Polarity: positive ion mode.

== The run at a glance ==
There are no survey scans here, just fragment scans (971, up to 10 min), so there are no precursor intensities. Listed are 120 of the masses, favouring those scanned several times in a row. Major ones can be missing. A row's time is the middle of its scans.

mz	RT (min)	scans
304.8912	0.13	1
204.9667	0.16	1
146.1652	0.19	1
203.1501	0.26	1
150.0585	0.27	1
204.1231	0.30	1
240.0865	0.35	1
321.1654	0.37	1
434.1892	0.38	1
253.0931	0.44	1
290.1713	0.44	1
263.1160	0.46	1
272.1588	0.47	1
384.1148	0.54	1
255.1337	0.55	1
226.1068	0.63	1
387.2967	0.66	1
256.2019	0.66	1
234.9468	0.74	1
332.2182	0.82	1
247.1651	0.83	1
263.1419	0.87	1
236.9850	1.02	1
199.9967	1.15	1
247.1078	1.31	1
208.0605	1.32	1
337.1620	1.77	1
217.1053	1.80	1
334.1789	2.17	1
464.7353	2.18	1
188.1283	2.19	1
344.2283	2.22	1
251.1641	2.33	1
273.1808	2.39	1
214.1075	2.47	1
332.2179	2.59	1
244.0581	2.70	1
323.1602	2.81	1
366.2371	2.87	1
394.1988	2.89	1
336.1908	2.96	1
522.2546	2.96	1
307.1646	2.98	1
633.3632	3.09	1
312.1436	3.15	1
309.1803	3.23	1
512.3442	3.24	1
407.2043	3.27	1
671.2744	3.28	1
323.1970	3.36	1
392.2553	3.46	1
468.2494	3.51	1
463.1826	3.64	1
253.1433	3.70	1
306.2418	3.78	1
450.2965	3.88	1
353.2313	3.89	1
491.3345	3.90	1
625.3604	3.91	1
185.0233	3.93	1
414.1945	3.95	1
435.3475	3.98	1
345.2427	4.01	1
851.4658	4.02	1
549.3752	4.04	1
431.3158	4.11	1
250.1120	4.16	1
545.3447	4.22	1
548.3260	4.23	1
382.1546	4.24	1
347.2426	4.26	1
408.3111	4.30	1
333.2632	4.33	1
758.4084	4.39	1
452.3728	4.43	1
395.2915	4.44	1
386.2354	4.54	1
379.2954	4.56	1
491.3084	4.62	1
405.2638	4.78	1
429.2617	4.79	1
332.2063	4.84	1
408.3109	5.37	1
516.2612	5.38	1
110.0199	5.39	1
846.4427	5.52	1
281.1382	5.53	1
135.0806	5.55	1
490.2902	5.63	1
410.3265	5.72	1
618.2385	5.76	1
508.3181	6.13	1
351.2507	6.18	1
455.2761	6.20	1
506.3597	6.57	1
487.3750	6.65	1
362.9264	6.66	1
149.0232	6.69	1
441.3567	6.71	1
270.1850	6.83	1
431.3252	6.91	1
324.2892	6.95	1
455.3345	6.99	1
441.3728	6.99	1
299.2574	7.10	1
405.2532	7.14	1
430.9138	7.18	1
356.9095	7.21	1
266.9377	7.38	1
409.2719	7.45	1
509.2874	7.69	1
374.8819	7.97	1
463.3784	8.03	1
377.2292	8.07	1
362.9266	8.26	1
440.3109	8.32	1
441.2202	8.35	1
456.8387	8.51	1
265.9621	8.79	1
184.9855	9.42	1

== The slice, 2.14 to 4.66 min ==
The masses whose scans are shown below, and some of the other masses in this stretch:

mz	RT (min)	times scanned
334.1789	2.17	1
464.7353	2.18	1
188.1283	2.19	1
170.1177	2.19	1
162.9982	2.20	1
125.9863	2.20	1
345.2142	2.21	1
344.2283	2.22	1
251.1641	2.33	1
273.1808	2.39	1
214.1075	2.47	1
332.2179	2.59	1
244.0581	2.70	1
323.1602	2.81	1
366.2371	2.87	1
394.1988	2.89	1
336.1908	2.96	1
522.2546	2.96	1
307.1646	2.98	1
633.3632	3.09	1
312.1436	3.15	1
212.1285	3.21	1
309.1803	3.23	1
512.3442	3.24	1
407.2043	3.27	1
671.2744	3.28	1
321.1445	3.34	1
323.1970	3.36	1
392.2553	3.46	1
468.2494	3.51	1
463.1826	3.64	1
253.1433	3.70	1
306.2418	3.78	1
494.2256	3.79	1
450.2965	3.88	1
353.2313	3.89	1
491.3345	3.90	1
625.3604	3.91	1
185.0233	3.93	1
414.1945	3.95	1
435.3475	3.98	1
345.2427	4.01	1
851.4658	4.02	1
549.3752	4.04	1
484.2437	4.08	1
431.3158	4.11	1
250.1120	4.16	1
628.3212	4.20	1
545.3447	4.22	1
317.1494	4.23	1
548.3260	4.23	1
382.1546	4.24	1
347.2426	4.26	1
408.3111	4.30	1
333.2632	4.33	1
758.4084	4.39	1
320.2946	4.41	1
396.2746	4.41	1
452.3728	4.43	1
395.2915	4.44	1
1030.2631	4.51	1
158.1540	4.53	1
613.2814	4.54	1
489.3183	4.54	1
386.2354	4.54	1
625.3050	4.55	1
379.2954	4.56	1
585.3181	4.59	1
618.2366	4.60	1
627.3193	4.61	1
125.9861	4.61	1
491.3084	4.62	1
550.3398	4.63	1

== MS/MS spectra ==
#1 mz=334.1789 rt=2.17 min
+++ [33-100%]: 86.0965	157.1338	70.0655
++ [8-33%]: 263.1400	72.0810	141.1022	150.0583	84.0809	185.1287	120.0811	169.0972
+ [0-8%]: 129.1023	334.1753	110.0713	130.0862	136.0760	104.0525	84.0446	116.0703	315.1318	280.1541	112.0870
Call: Ion C14H28N3O4S+, likely [M+H]+ of C14H27N3O4S; structure open. This scan alone may not settle the call.
Ranked candidates for C14H27N3O4S [M+H]+:
  Ala-Ile-Met, CCC(C)C(NC(=O)C(C)N)C(=O)NC(CCSC)C(=O)O, p=29%
  Ala-Leu-Met, CSCCC(NC(=O)C(CC(C)C)NC(=O)C(C)N)C(=O)O, p=7%
  other, p=64%
Assigned peaks:
  70.0655 C4H8N+
  72.0810 C4H10N+
  84.0446 C4H6NO+
  84.0809 C5H10N+
  86.0965 C5H12N+
  104.0525 C4H10NS+
  110.0713 C5H8N3+
  116.0703 C5H10NO2+
  120.0811 C8H10N+
  129.1023 C6H13N2O+
  130.0862 C6H12NO2+
  136.0760 C8H10NO+
  141.1022 C7H13N2O+
  150.0583 C5H12NO2S+
  157.1338 C8H17N2O+
  169.0972 C8H13N2O2+
  185.1287 C9H17N2O2+

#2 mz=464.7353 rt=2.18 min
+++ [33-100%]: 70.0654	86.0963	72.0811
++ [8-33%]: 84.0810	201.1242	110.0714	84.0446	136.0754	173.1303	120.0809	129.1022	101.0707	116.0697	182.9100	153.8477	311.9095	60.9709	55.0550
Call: Small ions: 129.1022 C6H13N2O+, 120.0809 C8H10N+, 110.0714 C5H8N3+, 101.0707 C4H9N2O+, 86.0963 C5H12N+, 84.0810 C5H10N+, 84.0446 C4H6NO+, 72.0811 C4H10N+, 70.0654 C4H8N+. Possible markers: 110.0714 (histidine immonium), 86.0963 (leucine or isoleucine immonium), 84.0810 (lysine or pipecolate immonium).

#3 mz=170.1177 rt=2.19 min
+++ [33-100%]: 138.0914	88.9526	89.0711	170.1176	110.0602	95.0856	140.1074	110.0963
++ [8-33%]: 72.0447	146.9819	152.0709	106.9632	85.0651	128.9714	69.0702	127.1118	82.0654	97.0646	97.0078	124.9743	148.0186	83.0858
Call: Best ion formula, uncertain: C9H16NO2+.
Assigned peaks:
  69.0702 C5H9+
  72.0447 C3H6NO+ loss of C6H10O
  82.0654 C5H8N+ loss of C4H8O2
  83.0858 C6H11+ loss of C3H5NO2
  85.0651 C5H9O+ loss of C4H7NO
  95.0856 C7H11+ loss of C2H5NO2
  97.0646 C6H9O+ loss of C3H7NO
  110.0602 C6H8NO+ loss of C3H8O
  110.0963 C7H12N+ loss of C2H4O2
  127.1118 C8H15O+ loss of HNCO
  138.0914 C8H12NO+ loss of CH4O
  140.1074 C8H14NO+ loss of CH2O
  170.1176 C9H16NO2+ precursor

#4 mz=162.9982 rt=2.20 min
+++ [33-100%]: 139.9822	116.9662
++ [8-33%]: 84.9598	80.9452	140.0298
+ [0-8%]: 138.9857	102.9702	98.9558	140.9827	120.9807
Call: Likely inorganic or metal-containing ion.

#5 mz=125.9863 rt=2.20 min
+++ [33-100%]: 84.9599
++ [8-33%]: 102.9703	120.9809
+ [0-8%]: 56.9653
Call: Probably not a sample metabolite as such: calcium adduct ion, CaC3H4NO2+.

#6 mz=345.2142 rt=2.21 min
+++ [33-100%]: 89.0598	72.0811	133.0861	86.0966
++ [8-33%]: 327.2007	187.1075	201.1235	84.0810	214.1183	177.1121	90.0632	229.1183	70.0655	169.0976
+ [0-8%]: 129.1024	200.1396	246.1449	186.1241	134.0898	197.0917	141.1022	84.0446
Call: Ion C15H29N4O5+, likely [M+H]+ of C15H28N4O5; structure open.
Ranked candidates for C15H28N4O5 [M+H]+:
  Val-Asn-Ile, CCC(C)C(NC(=O)C(CC(N)=O)NC(=O)C(N)C(C)C)C(=O)O, p=19%
  Val-Asn-Leu, CC(C)CC(NC(=O)C(CC(N)=O)NC(=O)C(N)C(C)C)C(=O)O, p=5%
  other, p=76%
Assigned peaks:
  70.0655 C4H8N+
  72.0811 C4H10N+
  84.0810 C5H10N+
  86.0966 C5H12N+
  89.0598 C4H9O2+
  129.1024 C6H13N2O+
  133.0861 C6H13O3+
  169.0976 C8H13N2O2+
  177.1121 C8H17O4+
  186.1241 C8H16N3O2+
  187.1075 C8H15N2O3+
  200.1396 C9H18N3O2+
  201.1235 C9H17N2O3+
  214.1183 C9H16N3O3+
  229.1183 C10H17N2O4+
  246.1449 C10H20N3O4+ loss of C5H9NO

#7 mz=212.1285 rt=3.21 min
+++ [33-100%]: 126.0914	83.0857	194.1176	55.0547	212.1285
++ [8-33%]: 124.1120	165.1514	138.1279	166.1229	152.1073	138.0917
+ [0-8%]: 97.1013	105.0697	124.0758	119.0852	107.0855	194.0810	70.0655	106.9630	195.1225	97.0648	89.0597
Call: Ion formula C11H18NO3+; adduct and structure open.
Assigned peaks:
  55.0547 C4H7+
  70.0655 C4H8N+
  83.0857 C6H11+
  97.1013 C7H13+
  105.0697 C8H9+
  107.0855 C8H11+
  119.0852 C9H11+ loss of C2H7NO3
  124.0758 C7H10NO+ loss of C4H8O2
  124.1120 C8H14N+ loss of C3H4O3
  126.0914 C7H12NO+ loss of C4H6O2
  138.0917 C8H12NO+ loss of C3H6O2
  138.1279 C9H16N+ loss of C2H2O3
  152.1073 C9H14NO+ loss of C2H4O2
  166.1229 C10H16NO+ loss of CH2O2
  194.1176 C11H16NO2+ loss of H2O
  212.1285 C11H18NO3+ precursor

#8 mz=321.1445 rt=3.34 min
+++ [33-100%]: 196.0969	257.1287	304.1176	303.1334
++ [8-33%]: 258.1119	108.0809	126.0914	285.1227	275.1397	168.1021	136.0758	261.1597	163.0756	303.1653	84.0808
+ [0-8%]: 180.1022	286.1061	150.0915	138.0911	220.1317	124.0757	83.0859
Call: Best ion formula, uncertain: C16H21N2O5+.
Assigned peaks:
  83.0859 C6H11+
  84.0808 C5H10N+
  108.0809 C7H10N+
  124.0757 C7H10NO+
  126.0914 C7H12NO+
  136.0758 C8H10NO+
  138.0911 C8H12NO+
  150.0915 C9H12NO+
  163.0756 C10H11O2+
  168.1021 C9H14NO2+
  180.1022 C10H14NO2+
  196.0969 C10H14NO3+
  257.1287 C15H17N2O2+ loss of CH2O2 + H2O
  258.1119 C15H16NO3+ loss of CH5NO2
  275.1397 C15H19N2O3+ loss of CH2O2
  285.1227 C16H17N2O3+ loss of 2 H2O
  303.1334 C16H19N2O4+ loss of H2O
  304.1176 C16H18NO5+ loss of NH3

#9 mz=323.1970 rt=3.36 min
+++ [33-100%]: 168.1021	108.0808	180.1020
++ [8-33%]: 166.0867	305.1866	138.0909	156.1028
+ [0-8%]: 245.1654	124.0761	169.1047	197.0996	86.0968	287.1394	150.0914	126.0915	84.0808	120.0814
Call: Best ion formula, uncertain: C17H27N2O4+.
Assigned peaks:
  108.0808 C7H10N+
  124.0761 C7H10NO+
  138.0909 C8H12NO+
  156.1028 C8H14NO2+
  166.0867 C9H12NO2+
  168.1021 C9H14NO2+
  180.1020 C10H14NO2+
  245.1654 C15H21N2O+ loss of C2H6O3
  305.1866 C17H25N2O3+ loss of H2O

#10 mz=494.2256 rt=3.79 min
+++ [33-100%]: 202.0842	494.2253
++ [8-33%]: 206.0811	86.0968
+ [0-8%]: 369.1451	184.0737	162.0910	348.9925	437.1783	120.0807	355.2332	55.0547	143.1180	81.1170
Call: Ion formula C25H33N3NaO6+; adduct and structure open. Another ion of the same compound would help confirm this.
Assigned peaks:
  55.0547 C4H7+
  86.0968 C5H12N+
  120.0807 C8H10N+
  143.1180 C7H15N2O+
  162.0910 C10H12NO+
  202.0842 C10H13NNaO2+
  206.0811 C11H12NO3+
  494.2253 C25H33N3NaO6+ precursor

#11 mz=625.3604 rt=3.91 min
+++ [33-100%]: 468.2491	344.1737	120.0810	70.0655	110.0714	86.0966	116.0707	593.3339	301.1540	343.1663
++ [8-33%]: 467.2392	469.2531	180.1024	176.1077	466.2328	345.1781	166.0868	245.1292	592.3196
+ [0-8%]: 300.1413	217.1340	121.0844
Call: Ion C34H49N4O7+, likely [M+H]+ of C34H48N4O7; structure open. This scan alone may not settle the call.
Assigned peaks:
  70.0655 C4H8N+
  86.0966 C5H12N+
  110.0714 C5H8N3+
  116.0707 C5H10NO2+
  120.0810 C8H10N+
  166.0868 C9H12NO2+
  176.1077 C11H14NO+
  180.1024 C10H14NO2+
  217.1340 C13H17N2O+
  245.1292 C14H17N2O2+
  301.1540 C17H21N2O3+
  343.1663 C19H23N2O4+
  344.1737 C19H24N2O4+•
  466.2328 C26H32N3O5+
  468.2491 C26H34N3O5+
  593.3339 C33H45N4O6+ loss of CH4O

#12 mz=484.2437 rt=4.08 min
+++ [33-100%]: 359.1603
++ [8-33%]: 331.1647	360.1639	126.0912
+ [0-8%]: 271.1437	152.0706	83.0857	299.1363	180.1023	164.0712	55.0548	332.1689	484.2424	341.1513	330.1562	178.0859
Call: Ion formula C26H34N3O6+; adduct and structure open. Likely class: Tetrapyrroles and derivatives.
Assigned peaks:
  83.0857 C6H11+
  126.0912 C7H12NO+
  152.0706 C8H10NO2+
  180.1023 C10H14NO2+
  271.1437 C16H19N2O2+
  331.1647 C18H23N2O4+
  359.1603 C19H23N2O5+
  484.2424 C26H34N3O6+ precursor

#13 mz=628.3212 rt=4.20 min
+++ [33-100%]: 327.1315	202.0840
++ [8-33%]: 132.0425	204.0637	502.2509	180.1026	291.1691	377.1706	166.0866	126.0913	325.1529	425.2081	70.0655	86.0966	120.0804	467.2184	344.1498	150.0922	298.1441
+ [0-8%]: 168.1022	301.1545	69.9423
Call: Small ions: 126.0913 C7H12NO+, 120.0804 C8H10N+, 86.0966 C5H12N+, 70.0655 C4H8N+.

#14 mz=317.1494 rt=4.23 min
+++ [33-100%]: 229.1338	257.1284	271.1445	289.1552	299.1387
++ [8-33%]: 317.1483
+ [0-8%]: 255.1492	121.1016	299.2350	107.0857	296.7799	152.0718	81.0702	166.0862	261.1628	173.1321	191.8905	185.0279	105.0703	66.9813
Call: Ion C17H21N2O4+, likely [M+H]+ of C17H20N2O4; structure open. Likely class: Tetrapyrroles and derivatives.
Ranked candidates for C17H20N2O4 [M+H]+:
  CCC1=C(C)C(=O)NC1=Cc1[nH]c(C=O)c(CCC(=O)O)c1C (in silico), p=11%
  CCC1=C(C)C(=Cc2[nH]c(C=O)c(CCC(=O)O)c2C)NC1=O (in silico), p=5%
  other, p=84%
Assigned peaks:
  81.0702 C6H9+
  105.0703 C8H9+
  107.0857 C8H11+
  121.1016 C9H13+
  166.0862 C9H12NO2+
  173.1321 C13H17+
  229.1338 C14H17N2O+ loss of C3H4O3
  255.1492 C16H19N2O+ loss of CH2O3
  257.1284 C15H17N2O2+ loss of C2H4O2
  271.1445 C16H19N2O2+ loss of CH2O2
  289.1552 C16H21N2O3+ loss of CO
  299.1387 C17H19N2O3+ loss of H2O
  317.1483 C17H21N2O4+ precursor

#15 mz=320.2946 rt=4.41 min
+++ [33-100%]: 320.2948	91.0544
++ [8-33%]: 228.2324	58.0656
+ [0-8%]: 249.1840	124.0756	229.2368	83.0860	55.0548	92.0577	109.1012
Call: Ion C21H38NO+, likely [M]+ of C21H38NO; structure open.
Ranked candidates for C21H38NO [M]+:
  benzyl-(12-hydroxydodecyl)-dimethylazanium, C[N+](C)(CCCCCCCCCCCCO)Cc1ccccc1, p=49%
  benzyl-(11-hydroxydodecyl)-dimethylazanium, CC(O)CCCCCCCCCC[N+](C)(C)Cc1ccccc1, p=8%
  benzyl-(2-hydroxydodecyl)-dimethylazanium, CCCCCCCCCCC(O)C[N+](C)(C)Cc1ccccc1, p=5%
  other, p=38%
Assigned peaks:
  58.0656 C3H8N+
  91.0544 C7H7+
  228.2324 C14H30NO+ loss of C7H8
  320.2948 C21H38NO+ precursor

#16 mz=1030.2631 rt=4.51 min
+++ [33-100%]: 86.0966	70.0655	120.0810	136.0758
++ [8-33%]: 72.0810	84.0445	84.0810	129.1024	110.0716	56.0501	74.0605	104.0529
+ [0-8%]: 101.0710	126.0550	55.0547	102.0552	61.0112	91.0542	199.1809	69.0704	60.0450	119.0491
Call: Small ions: 136.0758 C8H10NO+, 129.1024 C6H13N2O+, 126.0550 C6H8NO2+, 120.0810 C8H10N+, 110.0716 C5H8N3+, 101.0710 C4H9N2O+, 86.0966 C5H12N+, 84.0810 C5H10N+, 84.0445 C4H6NO+, 74.0605 C3H8NO+, 72.0810 C4H10N+, 70.0655 C4H8N+, 56.0501 C3H6N+, 55.0547 C4H7+. Possible markers: 136.0758 (tyrosine immonium), 120.0810 (phenylalanine immonium), 110.0716 (histidine immonium).

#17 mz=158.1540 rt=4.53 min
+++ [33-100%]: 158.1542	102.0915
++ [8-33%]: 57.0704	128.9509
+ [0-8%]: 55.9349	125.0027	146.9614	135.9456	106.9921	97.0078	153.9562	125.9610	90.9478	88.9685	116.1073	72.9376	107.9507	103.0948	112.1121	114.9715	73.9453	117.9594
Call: Ion C9H20NO+, likely [M+H]+ of C9H19NO; structure open.
Ranked candidates for C9H19NO [M+H]+:
  3-methyl-N-(2-methylpropyl)butanamide, CC(C)CNC(=O)CC(C)C, p=6%
  N-(2-methylpropyl)pentanamide, CCCCC(=O)NCC(C)C, p=6%
  N,N-dibutylformamide, CCCCN(C=O)CCCC, p=5%
  other, p=83%
Assigned peaks:
  57.0704 C4H9+
  102.0915 C5H12NO+ loss of C4H8
  158.1542 C9H20NO+ precursor

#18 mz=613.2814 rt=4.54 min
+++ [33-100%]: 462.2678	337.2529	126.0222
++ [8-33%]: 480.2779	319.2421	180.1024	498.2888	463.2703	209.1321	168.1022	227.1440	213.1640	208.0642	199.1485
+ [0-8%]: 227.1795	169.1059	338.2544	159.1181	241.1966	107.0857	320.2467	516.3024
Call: Ion formula C26H49N2O10S2+; adduct and structure open.
Assigned peaks:
  126.0222 C2H8NO3S+
  168.1022 C9H14NO2+
  180.1024 C10H14NO2+
  199.1485 C15H19+
  208.0642 C7H14NO4S+
  213.1640 C16H21+
  227.1440 C16H19O+
  227.1795 C17H23+

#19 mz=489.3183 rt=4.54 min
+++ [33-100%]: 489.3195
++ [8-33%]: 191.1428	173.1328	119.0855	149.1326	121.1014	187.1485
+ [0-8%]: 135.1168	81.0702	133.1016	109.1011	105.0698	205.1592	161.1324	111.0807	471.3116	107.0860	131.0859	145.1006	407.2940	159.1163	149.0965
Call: Ion C27H46NaO6+, likely [M+Na]+ of C27H46O6; structure open. Another ion of the same compound would help confirm this.
Assigned peaks:
  81.0702 C6H9+
  105.0698 C8H9+
  107.0860 C8H11+
  109.1011 C8H13+
  111.0807 C7H11O+
  119.0855 C9H11+
  121.1014 C9H13+
  131.0859 C10H11+
  133.1016 C10H13+
  135.1168 C10H15+
  145.1006 C11H13+
  149.0965 C10H13O+
  149.1326 C11H17+
  159.1163 C12H15+
  161.1324 C12H17+
  173.1328 C13H17+
  187.1485 C14H19+
  191.1428 C13H19O+
  205.1592 C14H21O+
  489.3195 C27H46NaO6+ precursor

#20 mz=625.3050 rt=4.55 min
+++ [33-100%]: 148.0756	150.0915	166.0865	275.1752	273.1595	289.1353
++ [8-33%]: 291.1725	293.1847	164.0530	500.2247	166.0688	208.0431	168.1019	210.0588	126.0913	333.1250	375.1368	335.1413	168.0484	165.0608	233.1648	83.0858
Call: Ion C33H45N4O6S+, likely [M+H]+ of C33H44N4O6S; structure open.
Assigned peaks:
  83.0858 C6H11+
  126.0913 C7H12NO+
  148.0756 C9H10NO+
  150.0915 C9H12NO+
  164.0530 C9H10NS+
  165.0608 C9H11NS+•
  166.0688 C9H12NS+
  166.0865 C9H12NO2+
  168.0484 C8H10NOS+
  168.1019 C9H14NO2+
  208.0431 C10H10NO2S+
  210.0588 C10H12NO2S+
  233.1648 C14H21N2O+
  273.1595 C16H21N2O2+
  275.1752 C16H23N2O2+
  291.1725 C19H21N3+•
  333.1250 C20H17N2O3+
  335.1413 C17H23N2O3S+
  375.1368 C19H23N2O4S+
  500.2247 C31H34NO3S+

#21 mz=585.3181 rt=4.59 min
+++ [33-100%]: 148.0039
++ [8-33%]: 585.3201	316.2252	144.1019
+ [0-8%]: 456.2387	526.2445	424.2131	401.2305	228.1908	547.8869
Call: Best ion formula, uncertain: C27H50N2NaO8S+.
Ranked candidates for C27H50N2O8S [M+Na]+:
  C[N+](C)(C)CC(CC(=O)[O-])OC(=O)CCCCCCCC=CCCCCCCCC(=O)NCCS(=O)(=O)O (in silico), p=15%
  other, p=85%
Assigned peaks:
  144.1019 C7H14NO2+
  316.2252 C18H31NNaO2+
  585.3201 C27H50N2NaO8S+ precursor

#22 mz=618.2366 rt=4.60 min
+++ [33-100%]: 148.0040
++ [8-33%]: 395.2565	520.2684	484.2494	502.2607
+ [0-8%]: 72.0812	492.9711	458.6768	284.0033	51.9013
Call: [M+Na]+ of C26H45NO10S2; a weak lead is 3-Sulfocholyltaurine, CC(CCC(=O)NCCS(=O)(=O)O)C1CCC2C3C(O)CC4CC(OS(=O)(=O)O)CCC4(C)C3CC(O)C12C or something close to it.
Ranked candidates for C26H45NO10S2 [M+Na]+:
  3-Sulfocholyltaurine, CC(CCC(=O)NCCS(=O)(=O)O)C1CCC2C3C(O)CC4CC(OS(=O)(=O)O)CCC4(C)C3CC(O)C12C, p=14%
  CC(CCC(=O)NCCS(=O)(=O)O)C1CCC2C3C(OS(=O)(=O)O)CC4CC(O)CCC4(C)C3CC(O)C12C, p=9%
  CC(CCC(=O)NCCS(=O)(=O)O)C1CCC2C3C(OS(=O)(=O)O)C(O)C4CC(O)CCC4(C)C3CCC12C, p=7%
  other, p=70%
Assigned peaks:
  72.0812 C4H10N+
  484.2494 C25H40O7S+•
  502.2607 C22H41NNaO10+

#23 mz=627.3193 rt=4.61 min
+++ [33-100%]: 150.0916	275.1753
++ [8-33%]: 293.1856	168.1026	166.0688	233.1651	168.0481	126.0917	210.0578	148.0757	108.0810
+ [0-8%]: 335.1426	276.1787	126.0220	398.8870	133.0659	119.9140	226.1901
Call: Ion C33H47N4O6S+, likely [M+H]+ of C33H46N4O6S; structure open.
Assigned peaks:
  108.0810 C7H10N+
  126.0220 C2H8NO3S+
  126.0917 C7H12NO+
  148.0757 C9H10NO+
  150.0916 C9H12NO+
  166.0688 C9H12NS+
  168.0481 C8H10NOS+
  168.1026 C9H14NO2+
  210.0578 C10H12NO2S+
  233.1651 C14H21N2O+
  275.1753 C16H23N2O2+
  293.1856 C16H25N2O3+

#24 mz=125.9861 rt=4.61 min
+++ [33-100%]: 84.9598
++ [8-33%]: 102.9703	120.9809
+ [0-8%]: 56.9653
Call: Probably not a sample metabolite as such: calcium adduct ion, CaC3H4NO2+.

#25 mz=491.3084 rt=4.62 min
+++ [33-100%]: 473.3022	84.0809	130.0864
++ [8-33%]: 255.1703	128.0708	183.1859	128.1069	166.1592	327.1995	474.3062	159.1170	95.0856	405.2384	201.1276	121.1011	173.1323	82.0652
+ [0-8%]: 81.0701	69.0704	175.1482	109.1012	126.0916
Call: Best ion formula, uncertain: C27H43N2O6+.
Assigned peaks:
  69.0704 C5H9+
  81.0701 C6H9+
  82.0652 C5H8N+
  84.0809 C5H10N+
  95.0856 C7H11+
  109.1012 C8H13+
  121.1011 C9H13+
  126.0916 C7H12NO+
  128.0708 C6H10NO2+
  128.1069 C7H14NO+
  130.0864 C6H12NO2+
  159.1170 C12H15+
  166.1592 C11H20N+
  173.1323 C13H17+
  175.1482 C13H19+
  183.1859 C11H23N2+
  201.1276 C14H17O+
  255.1703 C13H23N2O3+
  327.1995 C24H25N+•
  405.2384 C22H33N2O5+ loss of C5H10O
  473.3022 C27H41N2O5+ loss of H2O

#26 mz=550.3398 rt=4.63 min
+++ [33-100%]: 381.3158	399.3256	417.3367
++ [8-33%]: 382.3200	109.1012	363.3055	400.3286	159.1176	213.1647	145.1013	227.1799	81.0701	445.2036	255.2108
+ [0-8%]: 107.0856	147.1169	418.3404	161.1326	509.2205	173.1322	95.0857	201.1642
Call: Ion C27H52NO8S+, likely [M+NH4]+ of C27H48O8S; structure open.

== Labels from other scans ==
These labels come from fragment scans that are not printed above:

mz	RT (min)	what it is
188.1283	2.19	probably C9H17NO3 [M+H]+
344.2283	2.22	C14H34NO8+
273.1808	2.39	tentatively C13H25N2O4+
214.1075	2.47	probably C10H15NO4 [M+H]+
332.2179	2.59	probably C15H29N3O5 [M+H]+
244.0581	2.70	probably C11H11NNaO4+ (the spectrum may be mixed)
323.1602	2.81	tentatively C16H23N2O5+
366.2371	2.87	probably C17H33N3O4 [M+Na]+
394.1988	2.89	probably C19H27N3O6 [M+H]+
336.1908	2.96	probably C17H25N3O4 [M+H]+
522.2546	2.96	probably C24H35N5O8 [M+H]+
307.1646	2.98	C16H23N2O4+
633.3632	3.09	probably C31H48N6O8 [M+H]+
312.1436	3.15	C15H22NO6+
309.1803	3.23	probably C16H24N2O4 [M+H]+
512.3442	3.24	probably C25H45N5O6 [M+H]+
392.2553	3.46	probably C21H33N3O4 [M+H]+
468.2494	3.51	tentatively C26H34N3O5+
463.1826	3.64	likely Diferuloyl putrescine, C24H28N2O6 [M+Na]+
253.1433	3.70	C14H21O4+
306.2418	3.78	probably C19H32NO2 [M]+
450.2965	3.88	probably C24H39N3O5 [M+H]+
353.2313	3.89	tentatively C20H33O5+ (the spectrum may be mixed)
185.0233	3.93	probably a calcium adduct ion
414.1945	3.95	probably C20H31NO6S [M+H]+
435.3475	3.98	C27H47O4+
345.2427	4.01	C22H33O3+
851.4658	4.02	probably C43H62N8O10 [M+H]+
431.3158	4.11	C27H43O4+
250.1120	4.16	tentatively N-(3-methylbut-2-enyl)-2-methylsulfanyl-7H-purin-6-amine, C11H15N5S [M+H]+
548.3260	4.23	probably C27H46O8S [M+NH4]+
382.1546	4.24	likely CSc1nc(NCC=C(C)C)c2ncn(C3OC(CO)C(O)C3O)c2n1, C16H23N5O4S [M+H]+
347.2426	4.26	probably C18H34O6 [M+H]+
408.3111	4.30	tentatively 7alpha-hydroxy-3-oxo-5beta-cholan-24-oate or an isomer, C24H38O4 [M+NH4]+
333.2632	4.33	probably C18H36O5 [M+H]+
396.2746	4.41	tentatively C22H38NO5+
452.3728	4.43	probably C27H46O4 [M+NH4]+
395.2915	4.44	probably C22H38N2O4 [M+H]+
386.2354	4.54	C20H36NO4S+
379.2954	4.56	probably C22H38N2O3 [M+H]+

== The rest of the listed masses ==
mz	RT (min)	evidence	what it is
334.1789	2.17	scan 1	probably C14H27N3O4S [M+H]+
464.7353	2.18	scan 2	unknown
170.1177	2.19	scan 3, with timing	probably [M+H-H2O]+ of the molecule that gives 188.1283 (C9H17NO3)
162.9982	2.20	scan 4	probably an inorganic or metal-containing ion
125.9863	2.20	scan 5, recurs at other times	probably a calcium adduct ion (perhaps background, or a peak's tail)
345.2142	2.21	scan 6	probably C15H28N4O5 [M+H]+
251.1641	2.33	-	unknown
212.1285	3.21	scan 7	C11H18NO3+
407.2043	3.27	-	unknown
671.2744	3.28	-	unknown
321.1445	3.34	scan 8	tentatively C16H21N2O5+
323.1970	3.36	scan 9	tentatively C17H27N2O4+
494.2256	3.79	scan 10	probably C25H33N3NaO6+
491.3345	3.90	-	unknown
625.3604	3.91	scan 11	probably C34H48N4O7 [M+H]+
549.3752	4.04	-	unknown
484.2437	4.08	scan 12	C26H34N3O6+
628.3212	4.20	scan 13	unknown
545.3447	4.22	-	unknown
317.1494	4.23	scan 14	probably C17H20N2O4 [M+H]+
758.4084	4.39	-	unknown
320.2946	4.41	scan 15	probably C21H38NO [M]+
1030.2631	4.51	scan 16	unknown
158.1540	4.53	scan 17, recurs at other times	probably C9H19NO [M+H]+ (perhaps background, or a peak's tail)
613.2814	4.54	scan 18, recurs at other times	C26H49N2O10S2+ (perhaps background, or a peak's tail)
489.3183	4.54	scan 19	probably C27H46O6 [M+Na]+
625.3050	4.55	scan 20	probably C33H44N4O6S [M+H]+
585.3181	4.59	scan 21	tentatively C27H50N2NaO8S+
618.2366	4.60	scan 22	tentatively 3-Sulfocholyltaurine or an isomer, C26H45NO10S2 [M+Na]+
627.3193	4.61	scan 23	probably C33H46N4O6S [M+H]+
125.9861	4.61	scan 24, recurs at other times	probably a calcium adduct ion (perhaps background, or a peak's tail)
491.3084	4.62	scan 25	tentatively C27H43N2O6+
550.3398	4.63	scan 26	probably C27H48O8S [M+NH4]+

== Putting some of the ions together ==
- At 2.19 min, 2 masses probably come from one molecule, C9H17NO3: 188.1283 [M+H]+ and 170.1177 [M+H-H2O]+.